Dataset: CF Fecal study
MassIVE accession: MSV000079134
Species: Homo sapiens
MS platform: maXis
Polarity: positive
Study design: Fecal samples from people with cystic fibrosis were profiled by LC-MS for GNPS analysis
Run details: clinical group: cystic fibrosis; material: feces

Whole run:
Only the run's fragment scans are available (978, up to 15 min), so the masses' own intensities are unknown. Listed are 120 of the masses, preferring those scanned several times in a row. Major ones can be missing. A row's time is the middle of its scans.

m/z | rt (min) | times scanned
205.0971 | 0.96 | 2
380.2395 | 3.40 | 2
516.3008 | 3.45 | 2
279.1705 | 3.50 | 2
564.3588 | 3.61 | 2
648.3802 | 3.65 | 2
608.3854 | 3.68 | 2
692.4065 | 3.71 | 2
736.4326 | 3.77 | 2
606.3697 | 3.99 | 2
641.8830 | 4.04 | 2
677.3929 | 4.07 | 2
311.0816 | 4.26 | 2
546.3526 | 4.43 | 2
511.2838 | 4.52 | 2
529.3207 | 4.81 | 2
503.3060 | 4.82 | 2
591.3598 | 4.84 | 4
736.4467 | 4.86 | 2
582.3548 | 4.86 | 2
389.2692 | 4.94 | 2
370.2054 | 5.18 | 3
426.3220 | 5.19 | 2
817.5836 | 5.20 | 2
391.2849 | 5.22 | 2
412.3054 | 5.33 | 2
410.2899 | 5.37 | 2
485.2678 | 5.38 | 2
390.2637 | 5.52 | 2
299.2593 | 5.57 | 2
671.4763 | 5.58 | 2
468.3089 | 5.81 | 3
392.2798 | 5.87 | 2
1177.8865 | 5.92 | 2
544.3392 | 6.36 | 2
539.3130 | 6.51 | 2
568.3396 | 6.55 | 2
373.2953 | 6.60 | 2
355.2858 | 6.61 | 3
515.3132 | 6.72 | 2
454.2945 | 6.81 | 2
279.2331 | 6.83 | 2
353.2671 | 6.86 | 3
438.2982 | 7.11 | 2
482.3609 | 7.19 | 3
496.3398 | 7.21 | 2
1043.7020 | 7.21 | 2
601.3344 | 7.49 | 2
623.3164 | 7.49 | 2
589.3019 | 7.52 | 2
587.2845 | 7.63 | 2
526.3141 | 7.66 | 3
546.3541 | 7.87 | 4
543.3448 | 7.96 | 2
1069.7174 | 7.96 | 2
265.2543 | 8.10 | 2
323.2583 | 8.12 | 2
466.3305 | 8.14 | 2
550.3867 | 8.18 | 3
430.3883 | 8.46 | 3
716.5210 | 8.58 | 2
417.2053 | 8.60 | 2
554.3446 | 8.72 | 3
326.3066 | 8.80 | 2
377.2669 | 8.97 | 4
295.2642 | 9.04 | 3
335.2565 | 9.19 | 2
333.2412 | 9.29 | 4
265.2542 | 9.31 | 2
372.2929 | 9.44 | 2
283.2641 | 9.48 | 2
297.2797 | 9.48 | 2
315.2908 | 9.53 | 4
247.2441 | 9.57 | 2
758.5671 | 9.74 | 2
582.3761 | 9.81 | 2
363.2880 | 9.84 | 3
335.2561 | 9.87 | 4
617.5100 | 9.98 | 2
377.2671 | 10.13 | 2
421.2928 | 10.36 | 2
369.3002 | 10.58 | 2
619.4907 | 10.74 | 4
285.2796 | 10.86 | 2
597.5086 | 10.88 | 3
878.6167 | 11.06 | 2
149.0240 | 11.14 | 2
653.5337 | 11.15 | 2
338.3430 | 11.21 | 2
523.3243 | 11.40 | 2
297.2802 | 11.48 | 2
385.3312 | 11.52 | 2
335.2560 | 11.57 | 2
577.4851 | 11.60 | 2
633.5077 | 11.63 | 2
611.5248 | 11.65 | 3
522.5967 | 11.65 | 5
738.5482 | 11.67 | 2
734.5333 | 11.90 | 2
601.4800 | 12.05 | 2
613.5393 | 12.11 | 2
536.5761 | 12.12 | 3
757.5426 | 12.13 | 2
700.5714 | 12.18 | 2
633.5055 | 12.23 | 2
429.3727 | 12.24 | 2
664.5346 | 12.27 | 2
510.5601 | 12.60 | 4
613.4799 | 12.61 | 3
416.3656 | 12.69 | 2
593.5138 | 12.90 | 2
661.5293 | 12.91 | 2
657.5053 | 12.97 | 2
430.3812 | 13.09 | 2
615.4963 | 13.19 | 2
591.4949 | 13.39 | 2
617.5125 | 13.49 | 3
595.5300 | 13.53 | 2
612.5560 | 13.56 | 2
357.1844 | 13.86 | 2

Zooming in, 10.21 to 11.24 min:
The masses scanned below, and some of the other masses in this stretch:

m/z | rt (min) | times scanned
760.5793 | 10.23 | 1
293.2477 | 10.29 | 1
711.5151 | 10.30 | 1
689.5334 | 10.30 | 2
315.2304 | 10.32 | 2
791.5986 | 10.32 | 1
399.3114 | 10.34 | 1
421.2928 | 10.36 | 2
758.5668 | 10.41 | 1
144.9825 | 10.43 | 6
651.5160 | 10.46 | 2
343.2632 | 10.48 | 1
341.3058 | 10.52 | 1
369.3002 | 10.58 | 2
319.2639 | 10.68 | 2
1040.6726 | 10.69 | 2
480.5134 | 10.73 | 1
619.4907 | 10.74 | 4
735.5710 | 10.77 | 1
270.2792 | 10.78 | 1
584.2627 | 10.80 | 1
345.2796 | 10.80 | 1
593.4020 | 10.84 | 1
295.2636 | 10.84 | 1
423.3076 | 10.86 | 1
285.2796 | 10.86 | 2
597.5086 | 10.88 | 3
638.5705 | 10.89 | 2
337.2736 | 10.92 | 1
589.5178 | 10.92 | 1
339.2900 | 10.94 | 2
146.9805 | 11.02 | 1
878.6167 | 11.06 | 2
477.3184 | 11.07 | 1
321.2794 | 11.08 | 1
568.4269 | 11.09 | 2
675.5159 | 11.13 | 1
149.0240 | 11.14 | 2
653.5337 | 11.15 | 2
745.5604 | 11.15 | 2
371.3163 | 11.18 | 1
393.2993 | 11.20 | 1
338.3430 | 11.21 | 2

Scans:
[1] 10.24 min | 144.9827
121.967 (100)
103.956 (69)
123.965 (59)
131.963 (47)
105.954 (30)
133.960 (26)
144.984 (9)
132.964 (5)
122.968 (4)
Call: Reads as inorganic or metal-containing ion.

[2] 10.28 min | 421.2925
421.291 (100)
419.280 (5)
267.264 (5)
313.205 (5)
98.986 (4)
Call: Ion formula C23H42NaO5+; adduct and structure open. This ion alone may not settle the call.

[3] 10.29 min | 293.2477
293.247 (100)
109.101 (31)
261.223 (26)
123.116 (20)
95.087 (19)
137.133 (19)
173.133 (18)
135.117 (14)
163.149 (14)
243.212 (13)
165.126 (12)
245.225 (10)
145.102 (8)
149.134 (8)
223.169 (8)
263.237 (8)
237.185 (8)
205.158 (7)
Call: A weak lead: FA 18:3 methyl ester, C19H32O2, [M+H]+.
Peak assignments:
  293.247 C19H33O2+ precursor
  263.237 C18H31O+ (loss of CH2O)
  261.223 C18H29O+ (loss of CH4O)
  245.225 C18H29+ (loss of CH4O2)
  243.212 C18H27+
  237.185 C15H25O2+ (loss of C4H8)
  223.169 C14H23O2+ (loss of C5H10)
  205.158 C14H21O+ (loss of C5H12O)
  165.126 C11H17O+
  163.149 C12H19+
  149.134 C11H17+
  145.102 C11H13+
  137.133 C10H17+
  135.117 C10H15+
  123.116 C9H15+
  109.101 C8H13+
  95.087 C7H11+

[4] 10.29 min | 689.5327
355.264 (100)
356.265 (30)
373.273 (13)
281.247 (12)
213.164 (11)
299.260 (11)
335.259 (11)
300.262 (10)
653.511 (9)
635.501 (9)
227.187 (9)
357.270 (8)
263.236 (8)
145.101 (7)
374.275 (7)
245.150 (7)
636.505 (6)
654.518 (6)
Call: Ion formula probably C42H73O7+. Class: Steroids and steroid derivatives.
Peak assignments:
  653.511 C42H69O5+ (loss of 2 H2O)
  635.501 C42H67O4+ (loss of 3 H2O)
  373.273 C24H37O3+
  355.264 C24H35O2+
  335.259 C21H35O3+
  299.260 C18H35O3+
  281.247 C18H33O2+
  263.236 C18H31O+
  213.164 C16H21+
  145.101 C11H13+

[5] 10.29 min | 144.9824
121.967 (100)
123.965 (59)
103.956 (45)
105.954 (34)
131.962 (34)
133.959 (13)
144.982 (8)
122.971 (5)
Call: Reads as inorganic or metal-containing ion.

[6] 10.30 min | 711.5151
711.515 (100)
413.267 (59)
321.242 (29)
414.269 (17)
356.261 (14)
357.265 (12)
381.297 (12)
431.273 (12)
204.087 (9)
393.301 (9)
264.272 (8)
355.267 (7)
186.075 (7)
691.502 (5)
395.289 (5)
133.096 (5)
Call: Ion C42H72NaO7+, likely [M+Na]+ of C42H72O7; structure open. This ion alone may not settle the call.
Peak assignments:
  711.515 C42H72NaO7+ precursor
  381.297 C21H42NaO4+

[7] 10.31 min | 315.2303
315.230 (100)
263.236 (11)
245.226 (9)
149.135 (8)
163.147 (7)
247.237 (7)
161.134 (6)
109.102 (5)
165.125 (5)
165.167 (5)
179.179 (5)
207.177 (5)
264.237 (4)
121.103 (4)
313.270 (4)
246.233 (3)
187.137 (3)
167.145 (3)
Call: Comes out with scan 3, and together they fit one molecule, C19H32O2, as [M+H]+ there and [M+Na]+ here. The ion is then C19H32NaO2+.

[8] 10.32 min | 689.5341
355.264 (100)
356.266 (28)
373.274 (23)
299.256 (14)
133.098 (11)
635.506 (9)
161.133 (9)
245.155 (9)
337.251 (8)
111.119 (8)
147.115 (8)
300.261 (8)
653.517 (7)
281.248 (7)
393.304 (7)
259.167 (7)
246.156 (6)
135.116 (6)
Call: Comes out with scan 6, and together they fit one molecule, C42H72O7, as [M+Na]+ there and [M+H]+ here. That would make the ion C42H73O7+.
Peak assignments:
  653.517 C42H69O5+ (loss of 2 H2O)
  635.506 C42H67O4+ (loss of 3 H2O)
  393.304 C24H41O4+
  373.274 C24H37O3+
  355.264 C24H35O2+
  337.251 C24H33O+
  299.256 C18H35O3+
  281.248 C18H33O2+
  245.155 C16H21O2+
  161.133 C12H17+
  135.116 C10H15+
Chance of each structure for C42H72O7 [M+H]+:
  CCCCCCC(O)CC=CCCCCCCCC(=O)OC1CCC2(C)C(C1)CC(O)C1C2CC(O)C2(C)C(C(C)CCC(=O)O)CCC12 (in silico) (0.11)
  other (0.89)

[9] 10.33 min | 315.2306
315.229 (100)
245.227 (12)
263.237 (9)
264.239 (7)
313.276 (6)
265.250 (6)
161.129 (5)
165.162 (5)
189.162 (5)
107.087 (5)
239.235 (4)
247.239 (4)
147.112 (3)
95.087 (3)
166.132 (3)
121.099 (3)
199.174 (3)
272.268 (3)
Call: Elutes with scan 3, and together they fit one molecule, C19H32O2, as [M+H]+ there and [M+Na]+ here. A weak lead: FA 18:3 methyl ester, C19H32O2, [M+Na]+. This ion alone may not settle the call.
Peak assignments:
  315.229 C19H32NaO2+ precursor
  245.227 C18H29+ (loss of CH3NaO2)
  239.235 C16H31O+ (loss of C3HNaO)
  107.087 C8H11+
  95.087 C7H11+

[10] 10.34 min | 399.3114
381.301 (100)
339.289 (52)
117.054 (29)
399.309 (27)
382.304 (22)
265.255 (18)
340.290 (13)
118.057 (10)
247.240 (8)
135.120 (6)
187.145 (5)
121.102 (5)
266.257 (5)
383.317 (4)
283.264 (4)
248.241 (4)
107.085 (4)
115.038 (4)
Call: Ion formula probably C23H43O5+.
Peak assignments:
  399.309 C23H43O5+ precursor
  381.301 C23H41O4+ (loss of H2O)
  339.289 C21H39O3+ (loss of C2H4O2)
  265.255 C18H33O+
  121.102 C9H13+
  117.054 C5H9O3+

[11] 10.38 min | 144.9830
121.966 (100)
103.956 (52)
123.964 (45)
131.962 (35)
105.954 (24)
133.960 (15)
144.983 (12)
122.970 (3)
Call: Reads as inorganic or metal-containing ion.

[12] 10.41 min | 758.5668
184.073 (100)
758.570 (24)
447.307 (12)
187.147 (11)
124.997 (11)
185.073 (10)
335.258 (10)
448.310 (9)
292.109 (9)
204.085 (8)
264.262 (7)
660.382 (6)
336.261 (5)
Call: Lipid: PC 34:2 (C42H80NO8P, [M+H]+). Sum composition; the individual chains are not resolved.
Peak assignments:
  758.570 C42H81NO8P+ precursor
  335.258 C21H35O3+
  292.109 C15H19NO3P+
  204.085 C8H14NO5+
  187.147 C14H19+
  184.073 C5H15NO4P+

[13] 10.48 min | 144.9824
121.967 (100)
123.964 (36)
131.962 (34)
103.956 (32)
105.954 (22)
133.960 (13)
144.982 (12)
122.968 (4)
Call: Reads as inorganic or metal-containing ion.

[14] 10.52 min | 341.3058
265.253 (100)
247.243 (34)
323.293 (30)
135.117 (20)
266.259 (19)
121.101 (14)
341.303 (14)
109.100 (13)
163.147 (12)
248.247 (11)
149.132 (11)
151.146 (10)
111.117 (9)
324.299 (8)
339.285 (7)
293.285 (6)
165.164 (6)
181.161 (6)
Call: Ion formula C21H41O3+; adduct and structure open. Class: Fatty Acyls.
Peak assignments:
  341.303 C21H41O3+ precursor
  323.293 C21H39O2+ (loss of H2O)
  293.285 C20H37O+ (loss of CH4O2)
  265.253 C18H33O+ (loss of C3H8O2)
  247.243 C18H31+
  165.164 C12H21+
  163.147 C12H19+
  149.132 C11H17+
  135.117 C10H15+
  121.101 C9H13+
  111.117 C8H15+
  109.100 C8H13+

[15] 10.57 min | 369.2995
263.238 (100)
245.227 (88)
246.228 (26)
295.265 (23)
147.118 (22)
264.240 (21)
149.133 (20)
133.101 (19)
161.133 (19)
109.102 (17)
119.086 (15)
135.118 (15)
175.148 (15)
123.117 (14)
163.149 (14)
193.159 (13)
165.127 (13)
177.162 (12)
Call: Tentatively 12-butanoyloxyoctadec-9-enoic acid, CCCCCCC(CC=CCCCCCCCC(=O)O)OC(=O)CCC or a related isomer (C22H40O4, [M+H]+).
Peak assignments:
  295.265 C19H35O2+ (loss of C3H6O2)
  263.238 C18H31O+
  193.159 C13H21O+
  175.148 C13H19+
  165.127 C11H17O+
  163.149 C12H19+
  161.133 C12H17+
  149.133 C11H17+
  147.118 C11H15+
  135.118 C10H15+
  133.101 C10H13+
  123.117 C9H15+
  119.086 C9H11+
  109.102 C8H13+
Chance of each structure for C22H40O4 [M+H]+:
  12-butanoyloxyoctadec-9-enoic acid, CCCCCCC(CC=CCCCCCCCC(=O)O)OC(=O)CCC (0.11)
  ethyl (Z)-12-acetyloxyoctadec-9-enoate, CCCCCCC(CC=CCCCCCCCC(=O)OCC)OC(C)=O (0.11)
  other (0.78)

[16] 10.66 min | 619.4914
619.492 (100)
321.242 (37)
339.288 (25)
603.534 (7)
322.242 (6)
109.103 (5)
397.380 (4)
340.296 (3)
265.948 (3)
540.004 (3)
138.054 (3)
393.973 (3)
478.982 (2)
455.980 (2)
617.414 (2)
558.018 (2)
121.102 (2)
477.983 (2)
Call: Ion formula C36H68NaO6+; adduct and structure open. This ion alone may not settle the call.
Peak assignments:
  619.492 C36H68NaO6+ precursor
  121.102 C9H13+

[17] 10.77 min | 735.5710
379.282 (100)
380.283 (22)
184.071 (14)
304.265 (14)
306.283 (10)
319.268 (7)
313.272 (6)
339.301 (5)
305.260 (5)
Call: Ion formula probably C42H80NaO8+.
Peak assignments:
  313.272 C19H37O3+

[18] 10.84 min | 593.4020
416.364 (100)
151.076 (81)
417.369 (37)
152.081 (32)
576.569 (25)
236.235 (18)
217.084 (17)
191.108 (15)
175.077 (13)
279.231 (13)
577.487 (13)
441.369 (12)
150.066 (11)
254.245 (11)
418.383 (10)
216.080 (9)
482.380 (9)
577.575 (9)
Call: Ion formula probably C34H57O8+. This ion alone may not settle the call.
Peak assignments:
  279.231 C18H31O2+
  217.084 C13H13O3+
  191.108 C12H15O2+
  175.077 C11H11O2+
  151.076 C9H11O2+

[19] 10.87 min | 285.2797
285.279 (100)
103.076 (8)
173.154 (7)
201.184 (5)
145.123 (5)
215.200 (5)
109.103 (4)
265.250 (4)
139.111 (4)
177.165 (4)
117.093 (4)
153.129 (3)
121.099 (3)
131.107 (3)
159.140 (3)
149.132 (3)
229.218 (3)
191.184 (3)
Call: Ion C18H37O2+, likely [M+H]+ of C18H36O2; structure open. Class: Fatty Acyls.
Peak assignments:
  285.279 C18H37O2+ precursor
  229.218 C14H29O2+ (loss of C4H8)
  215.200 C13H27O2+ (loss of C5H10)
  201.184 C12H25O2+ (loss of C6H12)
  173.154 C10H21O2+
  159.140 C9H19O2+
  153.129 C10H17O+
  149.132 C11H17+
  145.123 C8H17O2+
  139.111 C9H15O+
  131.107 C7H15O2+
  103.076 C5H11O2+

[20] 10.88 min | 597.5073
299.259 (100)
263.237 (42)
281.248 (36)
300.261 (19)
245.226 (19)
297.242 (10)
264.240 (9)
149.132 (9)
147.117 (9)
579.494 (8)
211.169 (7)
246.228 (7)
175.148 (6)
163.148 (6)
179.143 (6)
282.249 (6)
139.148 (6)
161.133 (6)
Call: Ion formula C36H69O6+; adduct and structure open.
Peak assignments:
  299.259 C18H35O3+
  297.242 C18H33O3+
  281.248 C18H33O2+
  263.237 C18H31O+
  245.226 C18H29+
  211.169 C13H23O2+
  179.143 C12H19O+
  175.148 C13H19+
  163.148 C12H19+
  161.133 C12H17+
  149.132 C11H17+
  147.117 C11H15+
  139.148 C10H19+

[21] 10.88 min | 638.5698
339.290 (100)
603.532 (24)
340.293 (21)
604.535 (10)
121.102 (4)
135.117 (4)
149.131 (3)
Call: DG 18:1_18:1, C39H72O5, [M+NH4]+; diacylglycerol by its class-specific fragments.
Peak assignments:
  603.532 C39H71O4+ (loss of H2O + NH3)
  339.290 C21H39O3+
  135.117 C10H15+
  121.102 C9H13+

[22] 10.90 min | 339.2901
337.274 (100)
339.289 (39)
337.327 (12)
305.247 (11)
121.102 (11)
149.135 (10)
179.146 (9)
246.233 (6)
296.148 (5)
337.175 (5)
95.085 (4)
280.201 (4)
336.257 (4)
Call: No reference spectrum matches. Tentative formulas, best first: C21H39O3+ 0.69. If C21H39O3+: assigned ions: 305.247 C20H33O2+, 121.102 C9H13+, 95.085 C7H11+.

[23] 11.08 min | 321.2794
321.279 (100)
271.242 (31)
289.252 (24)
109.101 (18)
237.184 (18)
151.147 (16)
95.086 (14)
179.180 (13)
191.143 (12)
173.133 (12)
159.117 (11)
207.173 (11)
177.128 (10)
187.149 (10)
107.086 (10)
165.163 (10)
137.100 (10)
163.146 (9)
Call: Ion formula C21H37O2+; adduct and structure open. Class: Fatty Acyls.
Peak assignments:
  321.279 C21H37O2+ precursor
  289.252 C20H33O+ (loss of CH4O)
  271.242 C20H31+
  237.184 C15H25O2+ (loss of C6H12)
  207.173 C14H23O+
  191.143 C13H19O+
  179.180 C13H23+
  177.128 C12H17O+
  173.133 C13H17+
  165.163 C12H21+
  159.117 C12H15+
  151.147 C11H19+
  109.101 C8H13+
  107.086 C8H11+
  95.086 C7H11+

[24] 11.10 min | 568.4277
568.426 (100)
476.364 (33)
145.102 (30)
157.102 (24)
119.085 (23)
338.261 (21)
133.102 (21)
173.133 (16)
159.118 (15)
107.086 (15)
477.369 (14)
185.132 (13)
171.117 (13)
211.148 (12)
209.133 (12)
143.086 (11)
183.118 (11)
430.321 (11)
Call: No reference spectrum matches. Formula: undetermined. By mass alone: 171.117 C13H15+, 159.118 C12H15+, 157.102 C12H13+, 145.102 C11H13+, 143.086 C11H11+, 133.102 C10H13+, 107.086 C8H11+.

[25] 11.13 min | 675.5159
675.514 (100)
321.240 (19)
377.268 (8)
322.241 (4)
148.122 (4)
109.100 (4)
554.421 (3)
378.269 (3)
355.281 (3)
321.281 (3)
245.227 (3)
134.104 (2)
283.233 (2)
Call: Ion formula probably C39H72NaO7+.
Peak assignments:
  675.514 C39H72NaO7+ precursor
  355.281 C19H40NaO4+
  321.281 C21H37O2+
  321.240 C18H34NaO3+
  245.227 C18H29+

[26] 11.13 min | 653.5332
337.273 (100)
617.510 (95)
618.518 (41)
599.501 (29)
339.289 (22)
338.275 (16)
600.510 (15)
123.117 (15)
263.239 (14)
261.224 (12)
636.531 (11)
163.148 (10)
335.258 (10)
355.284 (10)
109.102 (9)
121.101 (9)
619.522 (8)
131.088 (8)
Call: Ion C39H73O7+, likely [M+H]+ of C39H72O7; structure open.
Peak assignments:
  617.510 C39H69O5+ (loss of 2 H2O)
  599.501 C39H67O4+ (loss of 3 H2O)
  355.284 C21H39O4+
  339.289 C21H39O3+
  337.273 C21H37O3+
  335.258 C21H35O3+
  263.239 C18H31O+
  163.148 C12H19+
  123.117 C9H15+
  121.101 C9H13+
  109.102 C8H13+

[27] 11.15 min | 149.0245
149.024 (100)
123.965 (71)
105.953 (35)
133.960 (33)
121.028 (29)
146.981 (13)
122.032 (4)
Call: Reads as inorganic or metal-containing ion.

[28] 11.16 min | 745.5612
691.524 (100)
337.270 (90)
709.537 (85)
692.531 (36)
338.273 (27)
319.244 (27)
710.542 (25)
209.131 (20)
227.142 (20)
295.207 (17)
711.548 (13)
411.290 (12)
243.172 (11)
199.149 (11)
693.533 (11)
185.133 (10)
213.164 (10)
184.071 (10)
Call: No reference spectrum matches. Formula: undetermined. Neutral losses: 2 H2O to 709.537.

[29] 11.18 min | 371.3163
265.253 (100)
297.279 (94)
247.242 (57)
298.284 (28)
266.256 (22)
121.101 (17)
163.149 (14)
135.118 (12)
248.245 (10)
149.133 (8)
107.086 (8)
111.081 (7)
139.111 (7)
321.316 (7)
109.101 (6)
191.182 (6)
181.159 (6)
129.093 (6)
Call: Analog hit: Methyl 12-hydroxyoctadecanoate | CCCCCCC(O)CCCCCCCCCCC(=O)OC | [M+H]+ | delta +56.0262 | +C3H4O. Likely C22H42O4, observed as [M+H]+. The scaffold is a hypothesis.
Peak assignments:
  297.279 C19H37O2+ (loss of C3H6O2)
  265.253 C18H33O+
  181.159 C12H21O+
  163.149 C12H19+
  149.133 C11H17+
  139.111 C9H15O+
  135.118 C10H15+
  129.093 C7H13O2+
  121.101 C9H13+
  111.081 C7H11O+
  109.101 C8H13+
  107.086 C8H11+

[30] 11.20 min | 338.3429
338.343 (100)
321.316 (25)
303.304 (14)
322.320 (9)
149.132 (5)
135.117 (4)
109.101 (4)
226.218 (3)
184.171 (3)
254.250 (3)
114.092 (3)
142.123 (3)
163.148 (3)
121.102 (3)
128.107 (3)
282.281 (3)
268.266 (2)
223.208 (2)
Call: [M+H]+ of FA 22:1 amide, C22H43NO.
Peak assignments:
  338.343 C22H44NO+ precursor
  321.316 C22H41O+ (loss of NH3)
  303.304 C22H39+ (loss of H2O + NH3)
  282.281 C18H36NO+ (loss of C4H8)
  268.266 C17H34NO+ (loss of C5H10)
  254.250 C16H32NO+ (loss of C6H12)
  226.218 C14H28NO+
  223.208 C15H27O+
  184.171 C11H22NO+
  163.148 C12H19+
  149.132 C11H17+
  142.123 C8H16NO+
  135.117 C10H15+
  128.107 C7H14NO+
  121.102 C9H13+
  114.092 C6H12NO+
  109.101 C8H13+

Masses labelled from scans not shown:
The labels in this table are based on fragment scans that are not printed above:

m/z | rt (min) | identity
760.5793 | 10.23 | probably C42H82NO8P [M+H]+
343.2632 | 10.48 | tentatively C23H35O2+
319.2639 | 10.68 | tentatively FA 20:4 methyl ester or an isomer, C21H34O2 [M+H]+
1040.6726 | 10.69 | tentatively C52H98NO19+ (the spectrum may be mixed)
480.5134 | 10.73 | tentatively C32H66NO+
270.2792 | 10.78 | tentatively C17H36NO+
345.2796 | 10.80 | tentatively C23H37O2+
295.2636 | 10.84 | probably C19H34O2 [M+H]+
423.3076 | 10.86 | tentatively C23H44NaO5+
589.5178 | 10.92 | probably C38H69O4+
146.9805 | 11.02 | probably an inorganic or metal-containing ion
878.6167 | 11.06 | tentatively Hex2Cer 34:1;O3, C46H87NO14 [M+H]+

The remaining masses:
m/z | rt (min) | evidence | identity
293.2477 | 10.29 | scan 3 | tentatively FA 18:3 methyl ester, C19H32O2 [M+H]+
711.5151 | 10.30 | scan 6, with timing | probably [M+Na]+ of the molecule that gives 689.5334 (C42H72O7)
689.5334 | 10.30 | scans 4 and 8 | probably C42H72O7 [M+H]+
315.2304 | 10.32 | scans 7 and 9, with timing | probably [M+Na]+ of the molecule that gives 293.2477 (tentatively FA 18:3 methyl ester)
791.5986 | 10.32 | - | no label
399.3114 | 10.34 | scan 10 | tentatively C23H43O5+
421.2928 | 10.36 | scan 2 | probably C23H42NaO5+
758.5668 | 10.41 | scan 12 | PC 34:2, C42H80NO8P [M+H]+
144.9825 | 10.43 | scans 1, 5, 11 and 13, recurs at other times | probably an inorganic or metal-containing ion (perhaps background, or a peak's tail)
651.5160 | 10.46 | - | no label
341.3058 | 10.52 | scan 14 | C21H41O3+
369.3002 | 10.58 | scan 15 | tentatively 12-butanoyloxyoctadec-9-enoic acid or an isomer, C22H40O4 [M+H]+
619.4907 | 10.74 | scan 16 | probably C36H68NaO6+
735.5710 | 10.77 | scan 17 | tentatively C42H80NaO8+
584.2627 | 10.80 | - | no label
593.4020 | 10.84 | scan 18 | tentatively C34H57O8+
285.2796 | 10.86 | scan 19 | probably C18H36O2 [M+H]+
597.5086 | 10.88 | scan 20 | C36H69O6+
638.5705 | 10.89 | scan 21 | DG 18:1_18:1, C39H72O5 [M+NH4]+
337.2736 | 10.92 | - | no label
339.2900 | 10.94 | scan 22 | no label
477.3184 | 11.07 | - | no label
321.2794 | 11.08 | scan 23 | C21H37O2+
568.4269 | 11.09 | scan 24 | no label
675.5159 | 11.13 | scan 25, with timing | probably [M+Na]+ of the molecule that gives 653.5337 (C39H72O7)
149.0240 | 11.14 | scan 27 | probably an inorganic or metal-containing ion
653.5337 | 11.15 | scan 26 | probably C39H72O7 [M+H]+
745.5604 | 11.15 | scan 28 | no label
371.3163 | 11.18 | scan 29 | probably C22H42O4 [M+H]+
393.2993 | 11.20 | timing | probably [M+Na]+ of the molecule that gives 371.3163 (C22H42O4)
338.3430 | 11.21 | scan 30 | FA 22:1 amide, C22H43NO [M+H]+, usually a lab contaminant

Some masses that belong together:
- At 10.29 min, 2 masses probably come from one molecule, tentatively FA 18:3 methyl ester (C19H32O2): 293.2477 [M+H]+ and 315.2304 [M+Na]+.
- At 10.30 min, 2 masses probably come from one molecule, C42H72O7: 689.5334 [M+H]+ and 711.5151 [M+Na]+.
- At 11.15 min, 2 masses probably come from one molecule, C39H72O7: 653.5337 [M+H]+ and 675.5159 [M+Na]+.
- At 11.18 min, 2 masses probably come from one molecule, C22H42O4: 371.3163 [M+H]+ and 393.2993 [M+Na]+.